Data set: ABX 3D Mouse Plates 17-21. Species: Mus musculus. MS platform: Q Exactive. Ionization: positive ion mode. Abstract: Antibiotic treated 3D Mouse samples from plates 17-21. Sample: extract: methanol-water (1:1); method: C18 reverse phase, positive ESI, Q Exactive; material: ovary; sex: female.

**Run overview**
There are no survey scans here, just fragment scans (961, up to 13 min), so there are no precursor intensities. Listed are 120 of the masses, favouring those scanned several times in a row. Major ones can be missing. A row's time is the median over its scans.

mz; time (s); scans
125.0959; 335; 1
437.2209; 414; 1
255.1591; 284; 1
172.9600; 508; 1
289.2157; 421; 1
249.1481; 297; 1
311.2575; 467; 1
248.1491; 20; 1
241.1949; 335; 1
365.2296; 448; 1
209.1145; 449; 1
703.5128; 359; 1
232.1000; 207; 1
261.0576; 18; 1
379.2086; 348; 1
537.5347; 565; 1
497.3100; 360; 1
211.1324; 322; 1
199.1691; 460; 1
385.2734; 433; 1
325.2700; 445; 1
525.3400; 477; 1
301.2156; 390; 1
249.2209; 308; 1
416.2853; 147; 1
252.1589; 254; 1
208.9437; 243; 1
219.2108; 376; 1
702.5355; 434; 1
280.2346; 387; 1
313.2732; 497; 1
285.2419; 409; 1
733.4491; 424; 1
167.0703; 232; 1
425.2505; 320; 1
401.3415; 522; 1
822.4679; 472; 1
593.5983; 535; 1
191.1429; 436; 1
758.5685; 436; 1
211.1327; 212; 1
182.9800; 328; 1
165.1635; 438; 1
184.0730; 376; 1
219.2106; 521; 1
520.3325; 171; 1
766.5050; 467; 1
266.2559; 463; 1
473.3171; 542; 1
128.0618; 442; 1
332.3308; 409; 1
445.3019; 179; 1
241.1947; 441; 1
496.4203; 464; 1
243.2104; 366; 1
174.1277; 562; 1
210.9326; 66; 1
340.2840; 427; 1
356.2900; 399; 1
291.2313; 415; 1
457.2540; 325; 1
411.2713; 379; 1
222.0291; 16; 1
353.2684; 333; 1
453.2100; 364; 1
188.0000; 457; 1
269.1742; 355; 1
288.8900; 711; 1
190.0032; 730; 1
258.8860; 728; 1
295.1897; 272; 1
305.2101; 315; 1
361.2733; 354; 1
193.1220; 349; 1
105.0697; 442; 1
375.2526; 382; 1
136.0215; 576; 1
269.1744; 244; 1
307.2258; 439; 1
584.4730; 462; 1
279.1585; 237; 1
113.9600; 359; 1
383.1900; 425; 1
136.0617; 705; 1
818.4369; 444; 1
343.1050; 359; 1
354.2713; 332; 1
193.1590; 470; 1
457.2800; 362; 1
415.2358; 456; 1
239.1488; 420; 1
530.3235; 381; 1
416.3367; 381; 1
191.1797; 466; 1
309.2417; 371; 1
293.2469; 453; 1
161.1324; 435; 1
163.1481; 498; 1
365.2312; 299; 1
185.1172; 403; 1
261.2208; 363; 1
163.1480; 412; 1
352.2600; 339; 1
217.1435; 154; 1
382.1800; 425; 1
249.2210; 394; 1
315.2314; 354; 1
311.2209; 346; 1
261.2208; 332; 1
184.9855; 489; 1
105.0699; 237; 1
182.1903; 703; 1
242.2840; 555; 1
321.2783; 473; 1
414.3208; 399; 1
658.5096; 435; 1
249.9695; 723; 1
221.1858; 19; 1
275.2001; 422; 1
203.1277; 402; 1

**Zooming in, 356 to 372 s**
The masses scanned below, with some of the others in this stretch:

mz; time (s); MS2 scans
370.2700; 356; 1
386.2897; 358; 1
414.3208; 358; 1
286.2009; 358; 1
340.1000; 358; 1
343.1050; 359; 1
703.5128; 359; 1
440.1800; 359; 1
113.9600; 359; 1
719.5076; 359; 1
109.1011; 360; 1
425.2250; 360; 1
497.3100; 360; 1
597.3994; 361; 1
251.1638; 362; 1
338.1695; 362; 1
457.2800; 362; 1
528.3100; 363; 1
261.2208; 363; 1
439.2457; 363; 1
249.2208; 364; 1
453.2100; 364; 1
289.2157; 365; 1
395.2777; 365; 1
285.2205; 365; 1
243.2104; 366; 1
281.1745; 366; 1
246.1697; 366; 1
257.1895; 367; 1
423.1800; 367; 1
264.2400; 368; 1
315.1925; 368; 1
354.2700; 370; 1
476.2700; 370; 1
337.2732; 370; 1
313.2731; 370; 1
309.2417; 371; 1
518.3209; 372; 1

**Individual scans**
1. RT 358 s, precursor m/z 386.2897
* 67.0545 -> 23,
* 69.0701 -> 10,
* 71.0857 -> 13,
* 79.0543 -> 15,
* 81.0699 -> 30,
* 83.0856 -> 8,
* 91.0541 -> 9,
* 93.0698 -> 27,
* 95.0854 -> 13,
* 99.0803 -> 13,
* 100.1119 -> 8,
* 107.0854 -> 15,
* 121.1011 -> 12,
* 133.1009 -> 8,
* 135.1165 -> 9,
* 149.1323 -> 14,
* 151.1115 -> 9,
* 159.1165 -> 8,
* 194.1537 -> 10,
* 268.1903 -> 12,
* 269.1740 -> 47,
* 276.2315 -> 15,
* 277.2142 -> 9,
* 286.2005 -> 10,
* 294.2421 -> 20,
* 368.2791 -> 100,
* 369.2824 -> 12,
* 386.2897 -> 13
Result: Ion C21H40NO5+, likely [M+H]+ of C21H39NO5; structure open. Estimated probability 0.83.
Fragment ions: 386.2897 C21H40NO5+ precursor; 368.2791 C21H38NO4+ loss of H2O; 294.2421 C18H32NO2+ loss of C3H8O3; 286.2005 C15H28NO4+; 276.2315 C18H30NO+; 269.1740 C15H25O4+; 268.1903 C15H26NO3+; 194.1537 C12H20NO+; 159.1165 C12H15+; 151.1115 C10H15O+; 149.1323 C11H17+; 135.1165 C10H15+; 133.1009 C10H13+; 121.1011 C9H13+; 107.0854 C8H11+; 100.1119 C6H14N+; 99.0803 C6H11O+; 95.0854 C7H11+; 93.0698 C7H9+; 91.0541 C7H7+; 83.0856 C6H11+; 81.0699 C6H9+; 79.0543 C6H7+; 71.0857 C5H11+; 69.0701 C5H9+; 67.0545 C5H7+

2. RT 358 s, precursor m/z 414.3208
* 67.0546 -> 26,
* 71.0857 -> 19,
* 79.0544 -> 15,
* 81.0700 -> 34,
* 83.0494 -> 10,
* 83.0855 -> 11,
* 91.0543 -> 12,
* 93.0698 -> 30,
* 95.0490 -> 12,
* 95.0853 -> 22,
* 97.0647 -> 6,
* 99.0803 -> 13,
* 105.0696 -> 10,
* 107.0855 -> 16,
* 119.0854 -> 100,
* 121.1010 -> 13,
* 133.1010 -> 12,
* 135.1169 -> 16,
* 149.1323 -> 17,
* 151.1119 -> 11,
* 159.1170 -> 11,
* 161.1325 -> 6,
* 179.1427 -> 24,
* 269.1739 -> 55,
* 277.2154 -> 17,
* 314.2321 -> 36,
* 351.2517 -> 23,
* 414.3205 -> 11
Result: The ion is C23H44NO5+. Estimated probability 0.96.
Fragment ions: 414.3205 C23H44NO5+ precursor; 351.2517 C21H35O4+; 314.2321 C17H32NO4+; 269.1739 C15H25O4+; 179.1427 C12H19O+; 161.1325 C12H17+; 159.1170 C12H15+; 151.1119 C10H15O+; 149.1323 C11H17+; 135.1169 C10H15+; 133.1010 C10H13+; 121.1010 C9H13+; 119.0854 C9H11+; 107.0855 C8H11+; 105.0696 C8H9+; 99.0803 C6H11O+; 97.0647 C6H9O+; 95.0853 C7H11+; 95.0490 C6H7O+; 93.0698 C7H9+; 91.0543 C7H7+; 83.0855 C6H11+; 83.0494 C5H7O+; 81.0700 C6H9+; 79.0544 C6H7+; 71.0857 C5H11+; 67.0546 C5H7+

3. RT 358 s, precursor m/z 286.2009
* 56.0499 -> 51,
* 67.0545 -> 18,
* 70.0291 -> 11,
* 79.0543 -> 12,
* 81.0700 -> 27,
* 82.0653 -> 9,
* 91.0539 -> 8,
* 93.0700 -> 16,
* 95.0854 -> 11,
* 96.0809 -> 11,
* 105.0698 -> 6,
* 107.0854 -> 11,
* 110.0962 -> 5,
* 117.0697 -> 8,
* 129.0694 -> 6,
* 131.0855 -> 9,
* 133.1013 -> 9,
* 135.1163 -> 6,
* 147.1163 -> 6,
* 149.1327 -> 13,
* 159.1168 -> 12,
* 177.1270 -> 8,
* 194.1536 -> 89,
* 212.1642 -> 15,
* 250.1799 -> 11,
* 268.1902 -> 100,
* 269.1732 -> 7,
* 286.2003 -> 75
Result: The ion is C15H28NO4+. Estimated probability 0.99.
Fragment ions: 286.2003 C15H28NO4+ precursor; 268.1902 C15H26NO3+ loss of H2O; 250.1799 C15H24NO2+ loss of 2 H2O; 212.1642 C12H22NO2+ loss of C3H6O2; 194.1536 C12H20NO+ loss of C3H8O3; 177.1270 C12H17O+; 159.1168 C12H15+; 149.1327 C11H17+; 147.1163 C11H15+; 135.1163 C10H15+; 133.1013 C10H13+; 131.0855 C10H11+; 129.0694 C10H9+; 117.0697 C9H9+; 110.0962 C7H12N+; 107.0854 C8H11+; 105.0698 C8H9+; 96.0809 C6H10N+; 95.0854 C7H11+; 93.0700 C7H9+; 91.0539 C7H7+; 82.0653 C5H8N+; 81.0700 C6H9+; 79.0543 C6H7+; 70.0291 C3H4NO+; 67.0545 C5H7+; 56.0499 C3H6N+

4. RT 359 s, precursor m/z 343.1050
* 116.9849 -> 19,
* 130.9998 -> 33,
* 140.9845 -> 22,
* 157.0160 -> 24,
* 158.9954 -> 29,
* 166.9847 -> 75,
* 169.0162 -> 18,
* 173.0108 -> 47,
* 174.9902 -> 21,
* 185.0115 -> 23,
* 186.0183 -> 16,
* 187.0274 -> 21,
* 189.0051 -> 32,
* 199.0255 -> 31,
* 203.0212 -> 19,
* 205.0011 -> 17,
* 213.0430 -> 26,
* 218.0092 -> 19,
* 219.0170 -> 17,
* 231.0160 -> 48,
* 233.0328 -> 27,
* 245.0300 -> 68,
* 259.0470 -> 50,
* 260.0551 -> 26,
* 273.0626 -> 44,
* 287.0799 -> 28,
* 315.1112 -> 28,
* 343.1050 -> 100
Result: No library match. Formula: undetermined. Neutral losses: CO to 315.1112.

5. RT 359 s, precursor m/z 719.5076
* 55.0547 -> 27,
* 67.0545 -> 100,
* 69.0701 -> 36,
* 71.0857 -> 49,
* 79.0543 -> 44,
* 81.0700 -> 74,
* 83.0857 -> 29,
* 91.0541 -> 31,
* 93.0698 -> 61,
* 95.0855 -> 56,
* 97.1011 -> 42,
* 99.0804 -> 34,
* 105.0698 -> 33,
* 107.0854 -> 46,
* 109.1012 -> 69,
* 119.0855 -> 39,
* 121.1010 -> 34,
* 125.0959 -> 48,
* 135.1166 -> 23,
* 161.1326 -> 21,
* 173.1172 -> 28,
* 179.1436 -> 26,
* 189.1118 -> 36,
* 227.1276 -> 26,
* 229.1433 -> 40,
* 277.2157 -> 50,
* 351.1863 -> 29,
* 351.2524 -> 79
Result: Ion formula probably C42H71O9+. This ion alone may not settle the call. Estimated probability 0.68.
Fragment ions: 351.2524 C21H35O4+; 277.2157 C18H29O2+; 229.1433 C12H21O4+; 227.1276 C12H19O4+; 189.1118 C9H17O4+; 179.1436 C12H19O+; 173.1172 C9H17O3+; 161.1326 C12H17+; 135.1166 C10H15+; 125.0959 C8H13O+; 121.1010 C9H13+; 119.0855 C9H11+; 109.1012 C8H13+; 107.0854 C8H11+; 105.0698 C8H9+; 99.0804 C6H11O+; 97.1011 C7H13+; 95.0855 C7H11+; 93.0698 C7H9+; 91.0541 C7H7+; 83.0857 C6H11+; 81.0700 C6H9+; 79.0543 C6H7+; 71.0857 C5H11+; 69.0701 C5H9+; 67.0545 C5H7+; 55.0547 C4H7+

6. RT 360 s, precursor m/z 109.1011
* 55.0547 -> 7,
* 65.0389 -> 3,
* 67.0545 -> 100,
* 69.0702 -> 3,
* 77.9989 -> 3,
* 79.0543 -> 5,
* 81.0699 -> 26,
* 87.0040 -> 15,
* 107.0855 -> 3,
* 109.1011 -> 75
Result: The ion is C8H13+. Estimated probability 1.00.
Fragment ions: 109.1011 C8H13+ precursor; 81.0699 C6H9+ loss of C2H4; 79.0543 C6H7+ loss of C2H6; 67.0545 C5H7+ loss of C3H6; 55.0547 C4H7+ loss of C4H6

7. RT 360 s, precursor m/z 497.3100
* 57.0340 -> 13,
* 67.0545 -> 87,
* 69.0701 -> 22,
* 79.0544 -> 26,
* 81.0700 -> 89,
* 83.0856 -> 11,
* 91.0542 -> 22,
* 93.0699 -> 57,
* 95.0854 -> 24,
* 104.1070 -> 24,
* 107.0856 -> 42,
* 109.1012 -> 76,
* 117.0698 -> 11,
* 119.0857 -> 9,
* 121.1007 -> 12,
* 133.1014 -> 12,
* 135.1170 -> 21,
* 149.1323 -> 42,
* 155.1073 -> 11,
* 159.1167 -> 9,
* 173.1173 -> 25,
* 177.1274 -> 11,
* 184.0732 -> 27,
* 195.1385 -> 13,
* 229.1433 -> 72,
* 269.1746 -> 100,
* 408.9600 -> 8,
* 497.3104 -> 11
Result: Ion formula probably C27H45O8+. Estimated probability 0.53.
Fragment ions: 497.3104 C27H45O8+ precursor; 269.1746 C15H25O4+; 229.1433 C12H21O4+; 195.1385 C12H19O2+; 177.1274 C12H17O+; 173.1173 C9H17O3+; 159.1167 C12H15+; 155.1073 C9H15O2+; 149.1323 C11H17+; 135.1170 C10H15+; 133.1014 C10H13+; 121.1007 C9H13+; 119.0857 C9H11+; 117.0698 C9H9+; 109.1012 C8H13+; 107.0856 C8H11+; 95.0854 C7H11+; 93.0699 C7H9+; 91.0542 C7H7+; 83.0856 C6H11+; 81.0700 C6H9+; 79.0544 C6H7+; 69.0701 C5H9+; 67.0545 C5H7+; 57.0340 C3H5O+

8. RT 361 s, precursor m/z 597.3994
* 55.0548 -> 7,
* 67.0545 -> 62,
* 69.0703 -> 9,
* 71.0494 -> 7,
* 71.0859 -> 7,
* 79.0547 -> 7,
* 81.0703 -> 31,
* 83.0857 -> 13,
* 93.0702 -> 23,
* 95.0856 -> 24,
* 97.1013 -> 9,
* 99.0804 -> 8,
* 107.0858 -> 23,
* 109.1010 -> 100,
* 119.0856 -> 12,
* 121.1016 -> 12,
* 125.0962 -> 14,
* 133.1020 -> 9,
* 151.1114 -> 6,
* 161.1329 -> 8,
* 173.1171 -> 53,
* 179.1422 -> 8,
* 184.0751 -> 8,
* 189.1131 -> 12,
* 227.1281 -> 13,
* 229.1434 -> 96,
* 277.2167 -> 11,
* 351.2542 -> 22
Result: The ion is C33H57O9+. Estimated probability 0.92.
Fragment ions: 277.2167 C18H29O2+; 229.1434 C12H21O4+; 227.1281 C12H19O4+; 179.1422 C12H19O+; 173.1171 C9H17O3+; 161.1329 C12H17+; 151.1114 C10H15O+; 133.1020 C10H13+; 125.0962 C8H13O+; 121.1016 C9H13+; 119.0856 C9H11+; 109.1010 C8H13+; 107.0858 C8H11+; 99.0804 C6H11O+; 97.1013 C7H13+; 95.0856 C7H11+; 93.0702 C7H9+; 83.0857 C6H11+; 81.0703 C6H9+; 79.0547 C6H7+; 71.0859 C5H11+; 71.0494 C4H7O+; 69.0703 C5H9+; 67.0545 C5H7+; 55.0548 C4H7+

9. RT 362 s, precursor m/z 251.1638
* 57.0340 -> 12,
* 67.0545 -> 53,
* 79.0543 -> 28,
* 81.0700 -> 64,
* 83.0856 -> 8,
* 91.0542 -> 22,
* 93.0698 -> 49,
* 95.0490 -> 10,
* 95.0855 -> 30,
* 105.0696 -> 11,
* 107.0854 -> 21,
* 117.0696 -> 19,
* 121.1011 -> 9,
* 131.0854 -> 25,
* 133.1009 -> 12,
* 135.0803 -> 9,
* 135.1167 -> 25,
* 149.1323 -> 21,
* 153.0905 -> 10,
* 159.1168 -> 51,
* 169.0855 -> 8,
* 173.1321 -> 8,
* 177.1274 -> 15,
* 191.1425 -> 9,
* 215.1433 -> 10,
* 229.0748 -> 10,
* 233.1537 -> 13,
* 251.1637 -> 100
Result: The ion is C15H23O3+. Estimated probability 1.00.
Fragment ions: 251.1637 C15H23O3+ precursor; 233.1537 C15H21O2+ loss of H2O; 215.1433 C15H19O+ loss of 2 H2O; 191.1425 C13H19O+ loss of C2H4O2; 177.1274 C12H17O+ loss of C3H6O2; 173.1321 C13H17+ loss of C2H6O3; 169.0855 C9H13O3+ loss of C6H10; 159.1168 C12H15+ loss of C3H8O3; 153.0905 C9H13O2+ loss of C6H10O; 149.1323 C11H17+; 135.1167 C10H15+; 135.0803 C9H11O+; 133.1009 C10H13+; 131.0854 C10H11+; 121.1011 C9H13+; 117.0696 C9H9+; 107.0854 C8H11+; 105.0696 C8H9+; 95.0855 C7H11+; 95.0490 C6H7O+; 93.0698 C7H9+; 91.0542 C7H7+; 83.0856 C6H11+; 81.0700 C6H9+; 79.0543 C6H7+; 67.0545 C5H7+; 57.0340 C3H5O+

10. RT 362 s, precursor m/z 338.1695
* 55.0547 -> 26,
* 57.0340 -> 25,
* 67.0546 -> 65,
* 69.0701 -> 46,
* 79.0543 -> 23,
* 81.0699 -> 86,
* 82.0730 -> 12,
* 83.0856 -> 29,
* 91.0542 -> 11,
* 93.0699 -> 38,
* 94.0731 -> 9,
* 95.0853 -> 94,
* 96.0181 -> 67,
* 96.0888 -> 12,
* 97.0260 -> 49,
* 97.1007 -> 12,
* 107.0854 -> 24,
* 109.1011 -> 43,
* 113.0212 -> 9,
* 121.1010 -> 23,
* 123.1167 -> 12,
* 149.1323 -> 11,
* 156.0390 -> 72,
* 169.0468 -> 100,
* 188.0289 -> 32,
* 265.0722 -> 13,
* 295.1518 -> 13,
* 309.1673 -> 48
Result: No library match. Formula: undetermined. Low-mass fragments fit 149.1323 C11H17+, 123.1167 C9H15+, 121.1010 C9H13+, 109.1011 C8H13+, 107.0854 C8H11+, 97.1007 C7H13+, 95.0853 C7H11+, 93.0699 C7H9+, 91.0542 C7H7+, 83.0856 C6H11+, 81.0699 C6H9+, 79.0543 C6H7+, 69.0701 C5H9+, 67.0546 C5H7+, 57.0340 C3H5O+, 55.0547 C4H7+.

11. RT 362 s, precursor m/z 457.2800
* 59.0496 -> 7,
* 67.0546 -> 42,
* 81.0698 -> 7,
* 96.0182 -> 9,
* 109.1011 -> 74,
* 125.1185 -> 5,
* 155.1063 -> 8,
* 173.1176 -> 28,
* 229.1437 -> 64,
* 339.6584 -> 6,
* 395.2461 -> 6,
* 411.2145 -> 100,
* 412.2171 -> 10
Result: The ion at 229.1437 would be the monomer if this is a proton-bound dimer. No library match. Tentative formulas, best first: C25H37N4O4+, score 0.29. Low-mass fragments fit 173.1176 C9H17O3+, 155.1063 C9H15O2+, 109.1011 C8H13+, 81.0698 C6H9+, 67.0546 C5H7+, 59.0496 C3H7O+.

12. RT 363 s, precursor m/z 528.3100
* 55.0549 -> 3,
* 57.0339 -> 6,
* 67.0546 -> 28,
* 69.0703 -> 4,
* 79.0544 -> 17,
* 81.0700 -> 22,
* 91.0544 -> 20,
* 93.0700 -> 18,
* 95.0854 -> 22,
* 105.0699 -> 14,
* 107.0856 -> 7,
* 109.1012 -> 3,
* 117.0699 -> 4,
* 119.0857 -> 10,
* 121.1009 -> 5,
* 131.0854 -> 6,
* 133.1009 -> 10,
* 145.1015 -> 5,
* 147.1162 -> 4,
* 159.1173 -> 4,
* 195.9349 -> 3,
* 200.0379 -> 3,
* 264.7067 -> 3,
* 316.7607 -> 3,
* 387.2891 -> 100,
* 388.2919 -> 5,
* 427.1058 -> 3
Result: [M+H]+ of LPE 22:5, C27H46NO7P (rule-based lipid annotation).
Fragment ions: 387.2891 C25H39O3+; 145.1015 C11H13+; 133.1009 C10H13+; 131.0854 C10H11+; 121.1009 C9H13+; 119.0857 C9H11+; 107.0856 C8H11+; 105.0699 C8H9+; 95.0854 C7H11+; 93.0700 C7H9+; 91.0544 C7H7+; 81.0700 C6H9+; 79.0544 C6H7+; 69.0703 C5H9+; 67.0546 C5H7+; 57.0339 C3H5O+

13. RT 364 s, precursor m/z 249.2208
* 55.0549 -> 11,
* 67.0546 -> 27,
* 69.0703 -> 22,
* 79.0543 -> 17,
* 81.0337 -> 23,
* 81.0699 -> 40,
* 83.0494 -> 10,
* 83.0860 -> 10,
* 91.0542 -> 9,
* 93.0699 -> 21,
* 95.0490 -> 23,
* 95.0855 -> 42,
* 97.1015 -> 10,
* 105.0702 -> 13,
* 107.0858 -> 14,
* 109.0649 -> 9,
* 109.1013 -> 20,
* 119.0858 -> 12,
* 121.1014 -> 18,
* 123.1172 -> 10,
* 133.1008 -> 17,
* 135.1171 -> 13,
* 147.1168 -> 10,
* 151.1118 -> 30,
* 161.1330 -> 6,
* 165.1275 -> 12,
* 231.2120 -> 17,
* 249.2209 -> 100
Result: The ion is C17H29O+. Estimated probability 1.00.
Fragment ions: 249.2209 C17H29O+ precursor; 165.1275 C11H17O+ loss of C6H12; 161.1330 C12H17+ loss of C5H12O; 151.1118 C10H15O+ loss of C7H14; 147.1168 C11H15+; 135.1171 C10H15+; 133.1008 C10H13+; 123.1172 C9H15+; 121.1014 C9H13+; 119.0858 C9H11+; 109.1013 C8H13+; 109.0649 C7H9O+; 107.0858 C8H11+; 105.0702 C8H9+; 97.1015 C7H13+; 95.0855 C7H11+; 95.0490 C6H7O+; 93.0699 C7H9+; 91.0542 C7H7+; 83.0860 C6H11+; 83.0494 C5H7O+; 81.0699 C6H9+; 81.0337 C5H5O+; 79.0543 C6H7+; 69.0703 C5H9+; 67.0546 C5H7+; 55.0549 C4H7+

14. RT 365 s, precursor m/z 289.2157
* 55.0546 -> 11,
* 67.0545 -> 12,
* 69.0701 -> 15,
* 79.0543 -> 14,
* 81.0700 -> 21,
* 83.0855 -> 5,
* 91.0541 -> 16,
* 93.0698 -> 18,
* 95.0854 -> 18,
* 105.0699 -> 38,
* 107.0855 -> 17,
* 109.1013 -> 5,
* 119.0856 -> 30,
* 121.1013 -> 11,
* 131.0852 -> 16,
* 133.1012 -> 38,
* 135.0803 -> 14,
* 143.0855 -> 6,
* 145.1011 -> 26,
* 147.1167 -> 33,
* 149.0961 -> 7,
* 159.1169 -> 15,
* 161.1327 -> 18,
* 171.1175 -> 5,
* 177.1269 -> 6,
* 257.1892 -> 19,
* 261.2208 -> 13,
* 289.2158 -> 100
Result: The ion is C19H29O2+. Estimated probability 1.00.
Fragment ions: 289.2158 C19H29O2+ precursor; 261.2208 C18H29O+ loss of CO; 257.1892 C18H25O+ loss of CH4O; 177.1269 C12H17O+; 171.1175 C13H15+; 161.1327 C12H17+; 159.1169 C12H15+; 149.0961 C10H13O+; 147.1167 C11H15+; 145.1011 C11H13+; 143.0855 C11H11+; 135.0803 C9H11O+; 133.1012 C10H13+; 131.0852 C10H11+; 121.1013 C9H13+; 119.0856 C9H11+; 109.1013 C8H13+; 107.0855 C8H11+; 105.0699 C8H9+; 95.0854 C7H11+; 93.0698 C7H9+; 91.0541 C7H7+; 83.0855 C6H11+; 81.0700 C6H9+; 79.0543 C6H7+; 69.0701 C5H9+; 67.0545 C5H7+; 55.0546 C4H7+

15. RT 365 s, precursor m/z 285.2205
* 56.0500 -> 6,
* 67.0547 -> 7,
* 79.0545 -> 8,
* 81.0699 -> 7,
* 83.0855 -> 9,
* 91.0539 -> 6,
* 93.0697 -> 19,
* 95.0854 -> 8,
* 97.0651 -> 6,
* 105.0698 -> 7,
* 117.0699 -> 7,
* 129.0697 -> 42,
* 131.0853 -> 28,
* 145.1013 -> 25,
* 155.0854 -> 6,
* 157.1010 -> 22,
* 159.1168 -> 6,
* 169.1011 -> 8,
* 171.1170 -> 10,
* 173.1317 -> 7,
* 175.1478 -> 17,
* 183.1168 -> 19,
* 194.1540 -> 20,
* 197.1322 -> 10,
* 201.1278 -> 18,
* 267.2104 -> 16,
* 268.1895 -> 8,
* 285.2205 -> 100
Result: The ion is C20H29O+. Estimated probability 0.99.
Fragment ions: 285.2205 C20H29O+ precursor; 267.2104 C20H27+ loss of H2O; 201.1278 C14H17O+ loss of C6H12; 197.1322 C15H17+ loss of C5H12O; 183.1168 C14H15+; 175.1478 C13H19+; 173.1317 C13H17+; 171.1170 C13H15+; 169.1011 C13H13+; 159.1168 C12H15+; 157.1010 C12H13+; 155.0854 C12H11+; 145.1013 C11H13+; 131.0853 C10H11+; 129.0697 C10H9+; 117.0699 C9H9+; 105.0698 C8H9+; 97.0651 C6H9O+; 95.0854 C7H11+; 93.0697 C7H9+; 91.0539 C7H7+; 83.0855 C6H11+; 81.0699 C6H9+; 79.0545 C6H7+; 67.0547 C5H7+

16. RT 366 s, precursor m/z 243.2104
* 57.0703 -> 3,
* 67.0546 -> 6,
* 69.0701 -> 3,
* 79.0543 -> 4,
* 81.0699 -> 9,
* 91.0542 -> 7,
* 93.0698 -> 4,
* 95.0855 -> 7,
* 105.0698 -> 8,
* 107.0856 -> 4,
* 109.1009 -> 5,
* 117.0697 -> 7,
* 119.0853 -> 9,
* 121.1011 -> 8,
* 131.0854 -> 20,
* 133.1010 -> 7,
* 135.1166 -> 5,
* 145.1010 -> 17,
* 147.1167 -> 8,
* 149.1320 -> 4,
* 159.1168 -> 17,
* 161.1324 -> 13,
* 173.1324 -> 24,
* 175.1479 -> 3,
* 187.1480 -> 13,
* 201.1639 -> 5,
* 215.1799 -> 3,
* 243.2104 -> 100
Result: The ion is C18H27+. Estimated probability 1.00.
Fragment ions: 243.2104 C18H27+ precursor; 215.1799 C16H23+ loss of C2H4; 201.1639 C15H21+ loss of C3H6; 187.1480 C14H19+ loss of C4H8; 175.1479 C13H19+ loss of C5H8; 173.1324 C13H17+ loss of C5H10; 161.1324 C12H17+ loss of C6H10; 159.1168 C12H15+ loss of C6H12; 149.1320 C11H17+ loss of C7H10; 147.1167 C11H15+ loss of C7H12; 145.1010 C11H13+ loss of C7H14; 135.1166 C10H15+; 133.1010 C10H13+; 131.0854 C10H11+; 121.1011 C9H13+; 119.0853 C9H11+; 117.0697 C9H9+; 109.1009 C8H13+; 107.0856 C8H11+; 105.0698 C8H9+; 95.0855 C7H11+; 93.0698 C7H9+; 91.0542 C7H7+; 81.0699 C6H9+; 79.0543 C6H7+; 69.0701 C5H9+; 67.0546 C5H7+; 57.0703 C4H9+

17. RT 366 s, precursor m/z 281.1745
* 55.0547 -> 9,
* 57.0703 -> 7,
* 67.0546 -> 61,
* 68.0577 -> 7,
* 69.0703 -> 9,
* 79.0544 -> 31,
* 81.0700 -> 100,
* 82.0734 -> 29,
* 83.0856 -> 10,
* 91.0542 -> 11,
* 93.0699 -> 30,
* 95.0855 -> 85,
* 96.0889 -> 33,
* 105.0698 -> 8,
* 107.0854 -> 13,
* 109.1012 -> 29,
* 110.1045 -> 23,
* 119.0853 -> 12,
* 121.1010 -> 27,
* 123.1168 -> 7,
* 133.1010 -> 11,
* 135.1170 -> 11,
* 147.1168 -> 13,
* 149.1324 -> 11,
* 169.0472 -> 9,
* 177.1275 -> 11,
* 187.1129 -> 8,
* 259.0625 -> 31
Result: The ion is C16H25O4+. A better scan would help confirm this. Estimated probability 0.97.
Possible structures for C16H24O4 [M+H]+ (probability): 0.13 CC1CCCC=CC2CC(O)CC2C(O)C=CC(=O)O1; 0.03 C#CCCCCCCCCC1C(=O)OC(C)(C)OC1=O (in silico); 0.84 other
Fragment ions: 177.1275 C12H17O+; 149.1324 C11H17+; 147.1168 C11H15+; 135.1170 C10H15+; 133.1010 C10H13+; 123.1168 C9H15+; 121.1010 C9H13+; 119.0853 C9H11+; 109.1012 C8H13+; 107.0854 C8H11+; 105.0698 C8H9+; 95.0855 C7H11+; 93.0699 C7H9+; 91.0542 C7H7+; 83.0856 C6H11+; 81.0700 C6H9+; 79.0544 C6H7+; 69.0703 C5H9+; 67.0546 C5H7+; 57.0703 C4H9+; 55.0547 C4H7+

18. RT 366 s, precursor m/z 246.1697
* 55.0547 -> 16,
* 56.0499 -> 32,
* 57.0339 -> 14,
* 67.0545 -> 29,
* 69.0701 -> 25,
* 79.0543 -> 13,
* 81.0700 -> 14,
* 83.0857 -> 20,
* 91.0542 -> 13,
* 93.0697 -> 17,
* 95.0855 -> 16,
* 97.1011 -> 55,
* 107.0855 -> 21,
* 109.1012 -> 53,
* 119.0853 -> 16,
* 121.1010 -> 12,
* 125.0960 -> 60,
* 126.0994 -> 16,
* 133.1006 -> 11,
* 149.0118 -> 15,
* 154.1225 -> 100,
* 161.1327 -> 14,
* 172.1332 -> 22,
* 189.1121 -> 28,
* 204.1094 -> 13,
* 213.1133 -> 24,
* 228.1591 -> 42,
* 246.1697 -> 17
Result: The ion is C12H24NO4+. Estimated probability 1.00.
Fragment ions: 246.1697 C12H24NO4+ precursor; 228.1591 C12H22NO3+ loss of H2O; 189.1121 C9H17O4+ loss of C3H7N; 172.1332 C9H18NO2+ loss of C3H6O2; 154.1225 C9H16NO+ loss of C3H8O3; 133.1006 C10H13+; 125.0960 C8H13O+; 121.1010 C9H13+; 119.0853 C9H11+; 109.1012 C8H13+; 107.0855 C8H11+; 97.1011 C7H13+; 95.0855 C7H11+; 93.0697 C7H9+; 91.0542 C7H7+; 83.0857 C6H11+; 81.0700 C6H9+; 79.0543 C6H7+; 69.0701 C5H9+; 67.0545 C5H7+; 57.0339 C3H5O+; 56.0499 C3H6N+; 55.0547 C4H7+

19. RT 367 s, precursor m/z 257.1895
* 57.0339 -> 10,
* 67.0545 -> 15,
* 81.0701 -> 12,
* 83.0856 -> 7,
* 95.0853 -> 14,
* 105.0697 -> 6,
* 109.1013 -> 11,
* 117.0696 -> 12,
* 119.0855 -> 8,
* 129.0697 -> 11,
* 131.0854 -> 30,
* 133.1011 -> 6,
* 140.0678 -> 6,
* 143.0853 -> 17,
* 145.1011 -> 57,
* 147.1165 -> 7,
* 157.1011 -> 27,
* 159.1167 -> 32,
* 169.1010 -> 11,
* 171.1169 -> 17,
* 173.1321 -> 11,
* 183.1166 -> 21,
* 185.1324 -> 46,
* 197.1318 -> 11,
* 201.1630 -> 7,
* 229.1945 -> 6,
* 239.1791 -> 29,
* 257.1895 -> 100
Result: The ion is C18H25O+. Estimated probability 1.00.
Fragment ions: 257.1895 C18H25O+ precursor; 239.1791 C18H23+ loss of H2O; 229.1945 C17H25+ loss of CO; 201.1630 C15H21+ loss of C3H4O; 197.1318 C15H17+ loss of C3H8O; 185.1324 C14H17+ loss of C4H8O; 183.1166 C14H15+ loss of C4H10O; 173.1321 C13H17+ loss of C5H8O; 171.1169 C13H15+ loss of C5H10O; 169.1010 C13H13+ loss of C5H12O; 159.1167 C12H15+ loss of C6H10O; 157.1011 C12H13+; 147.1165 C11H15+; 145.1011 C11H13+; 143.0853 C11H11+; 133.1011 C10H13+; 131.0854 C10H11+; 129.0697 C10H9+; 119.0855 C9H11+; 117.0696 C9H9+; 109.1013 C8H13+; 105.0697 C8H9+; 95.0853 C7H11+; 83.0856 C6H11+; 81.0701 C6H9+; 67.0545 C5H7+; 57.0339 C3H5O+

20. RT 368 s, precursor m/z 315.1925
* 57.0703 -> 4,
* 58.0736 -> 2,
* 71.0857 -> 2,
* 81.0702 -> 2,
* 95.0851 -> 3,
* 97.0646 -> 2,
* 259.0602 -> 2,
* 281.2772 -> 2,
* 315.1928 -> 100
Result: The ion is C18H28NaO3+. This ion alone may not settle the call. Estimated probability 0.96.
Fragment ions: 315.1928 C18H28NaO3+ precursor; 97.0646 C6H9O+; 95.0851 C7H11+; 81.0702 C6H9+; 71.0857 C5H11+; 57.0703 C4H9+

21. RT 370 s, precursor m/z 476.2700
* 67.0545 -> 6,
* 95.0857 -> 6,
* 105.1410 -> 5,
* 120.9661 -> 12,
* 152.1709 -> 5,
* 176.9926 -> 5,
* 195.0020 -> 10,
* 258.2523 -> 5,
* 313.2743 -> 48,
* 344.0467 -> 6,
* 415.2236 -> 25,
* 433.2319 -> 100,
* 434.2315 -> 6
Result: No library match. Formula: undetermined. Low-mass fragments fit 95.0857 C7H11+, 67.0545 C5H7+.

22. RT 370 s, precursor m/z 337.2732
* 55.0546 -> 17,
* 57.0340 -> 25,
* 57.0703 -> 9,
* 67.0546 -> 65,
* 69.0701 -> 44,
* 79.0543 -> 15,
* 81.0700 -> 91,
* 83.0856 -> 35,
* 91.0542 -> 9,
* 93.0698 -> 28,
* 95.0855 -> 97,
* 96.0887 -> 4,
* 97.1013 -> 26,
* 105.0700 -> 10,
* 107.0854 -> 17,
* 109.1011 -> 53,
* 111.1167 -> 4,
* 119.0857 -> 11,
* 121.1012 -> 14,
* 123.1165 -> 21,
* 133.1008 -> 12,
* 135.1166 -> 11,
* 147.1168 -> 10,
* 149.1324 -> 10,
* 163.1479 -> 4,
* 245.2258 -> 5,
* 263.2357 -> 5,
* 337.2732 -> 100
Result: The ion is C21H37O3+. Estimated probability 1.00.
Fragment ions: 337.2732 C21H37O3+ precursor; 245.2258 C18H29+ loss of C3H8O3; 163.1479 C12H19+; 149.1324 C11H17+; 147.1168 C11H15+; 135.1166 C10H15+; 133.1008 C10H13+; 123.1165 C9H15+; 121.1012 C9H13+; 119.0857 C9H11+; 111.1167 C8H15+; 109.1011 C8H13+; 107.0854 C8H11+; 105.0700 C8H9+; 97.1013 C7H13+; 95.0855 C7H11+; 93.0698 C7H9+; 91.0542 C7H7+; 83.0856 C6H11+; 81.0700 C6H9+; 79.0543 C6H7+; 69.0701 C5H9+; 67.0546 C5H7+; 57.0703 C4H9+; 57.0340 C3H5O+; 55.0546 C4H7+

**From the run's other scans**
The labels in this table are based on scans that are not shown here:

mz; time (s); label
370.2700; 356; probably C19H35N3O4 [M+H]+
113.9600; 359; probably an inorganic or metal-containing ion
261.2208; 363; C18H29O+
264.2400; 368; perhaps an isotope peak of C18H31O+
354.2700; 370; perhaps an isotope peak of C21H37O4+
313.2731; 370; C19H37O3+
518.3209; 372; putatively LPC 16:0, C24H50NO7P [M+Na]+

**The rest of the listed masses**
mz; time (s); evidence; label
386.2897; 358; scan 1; probably C21H39NO5 [M+H]+
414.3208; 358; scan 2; C23H44NO5+
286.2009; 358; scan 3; C15H28NO4+
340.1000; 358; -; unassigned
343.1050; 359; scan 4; unassigned
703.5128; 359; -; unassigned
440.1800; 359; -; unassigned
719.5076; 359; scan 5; tentatively C42H71O9+
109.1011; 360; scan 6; C8H13+
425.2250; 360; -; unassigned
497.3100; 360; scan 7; tentatively C27H45O8+
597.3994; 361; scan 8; C33H57O9+
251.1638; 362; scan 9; C15H23O3+
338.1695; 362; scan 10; unassigned
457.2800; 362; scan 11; unassigned
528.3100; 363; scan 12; LPE 22:5, C27H46NO7P [M+H]+
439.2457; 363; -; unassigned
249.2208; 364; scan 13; C17H29O+
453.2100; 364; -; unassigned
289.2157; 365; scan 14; C19H29O2+
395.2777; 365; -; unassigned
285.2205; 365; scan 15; C20H29O+
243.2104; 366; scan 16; C18H27+
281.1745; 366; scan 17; probably C16H25O4+
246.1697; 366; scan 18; C12H24NO4+
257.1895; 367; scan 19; C18H25O+
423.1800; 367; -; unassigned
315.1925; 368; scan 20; probably C18H28NaO3+
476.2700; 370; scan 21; unassigned
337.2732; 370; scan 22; C21H37O3+
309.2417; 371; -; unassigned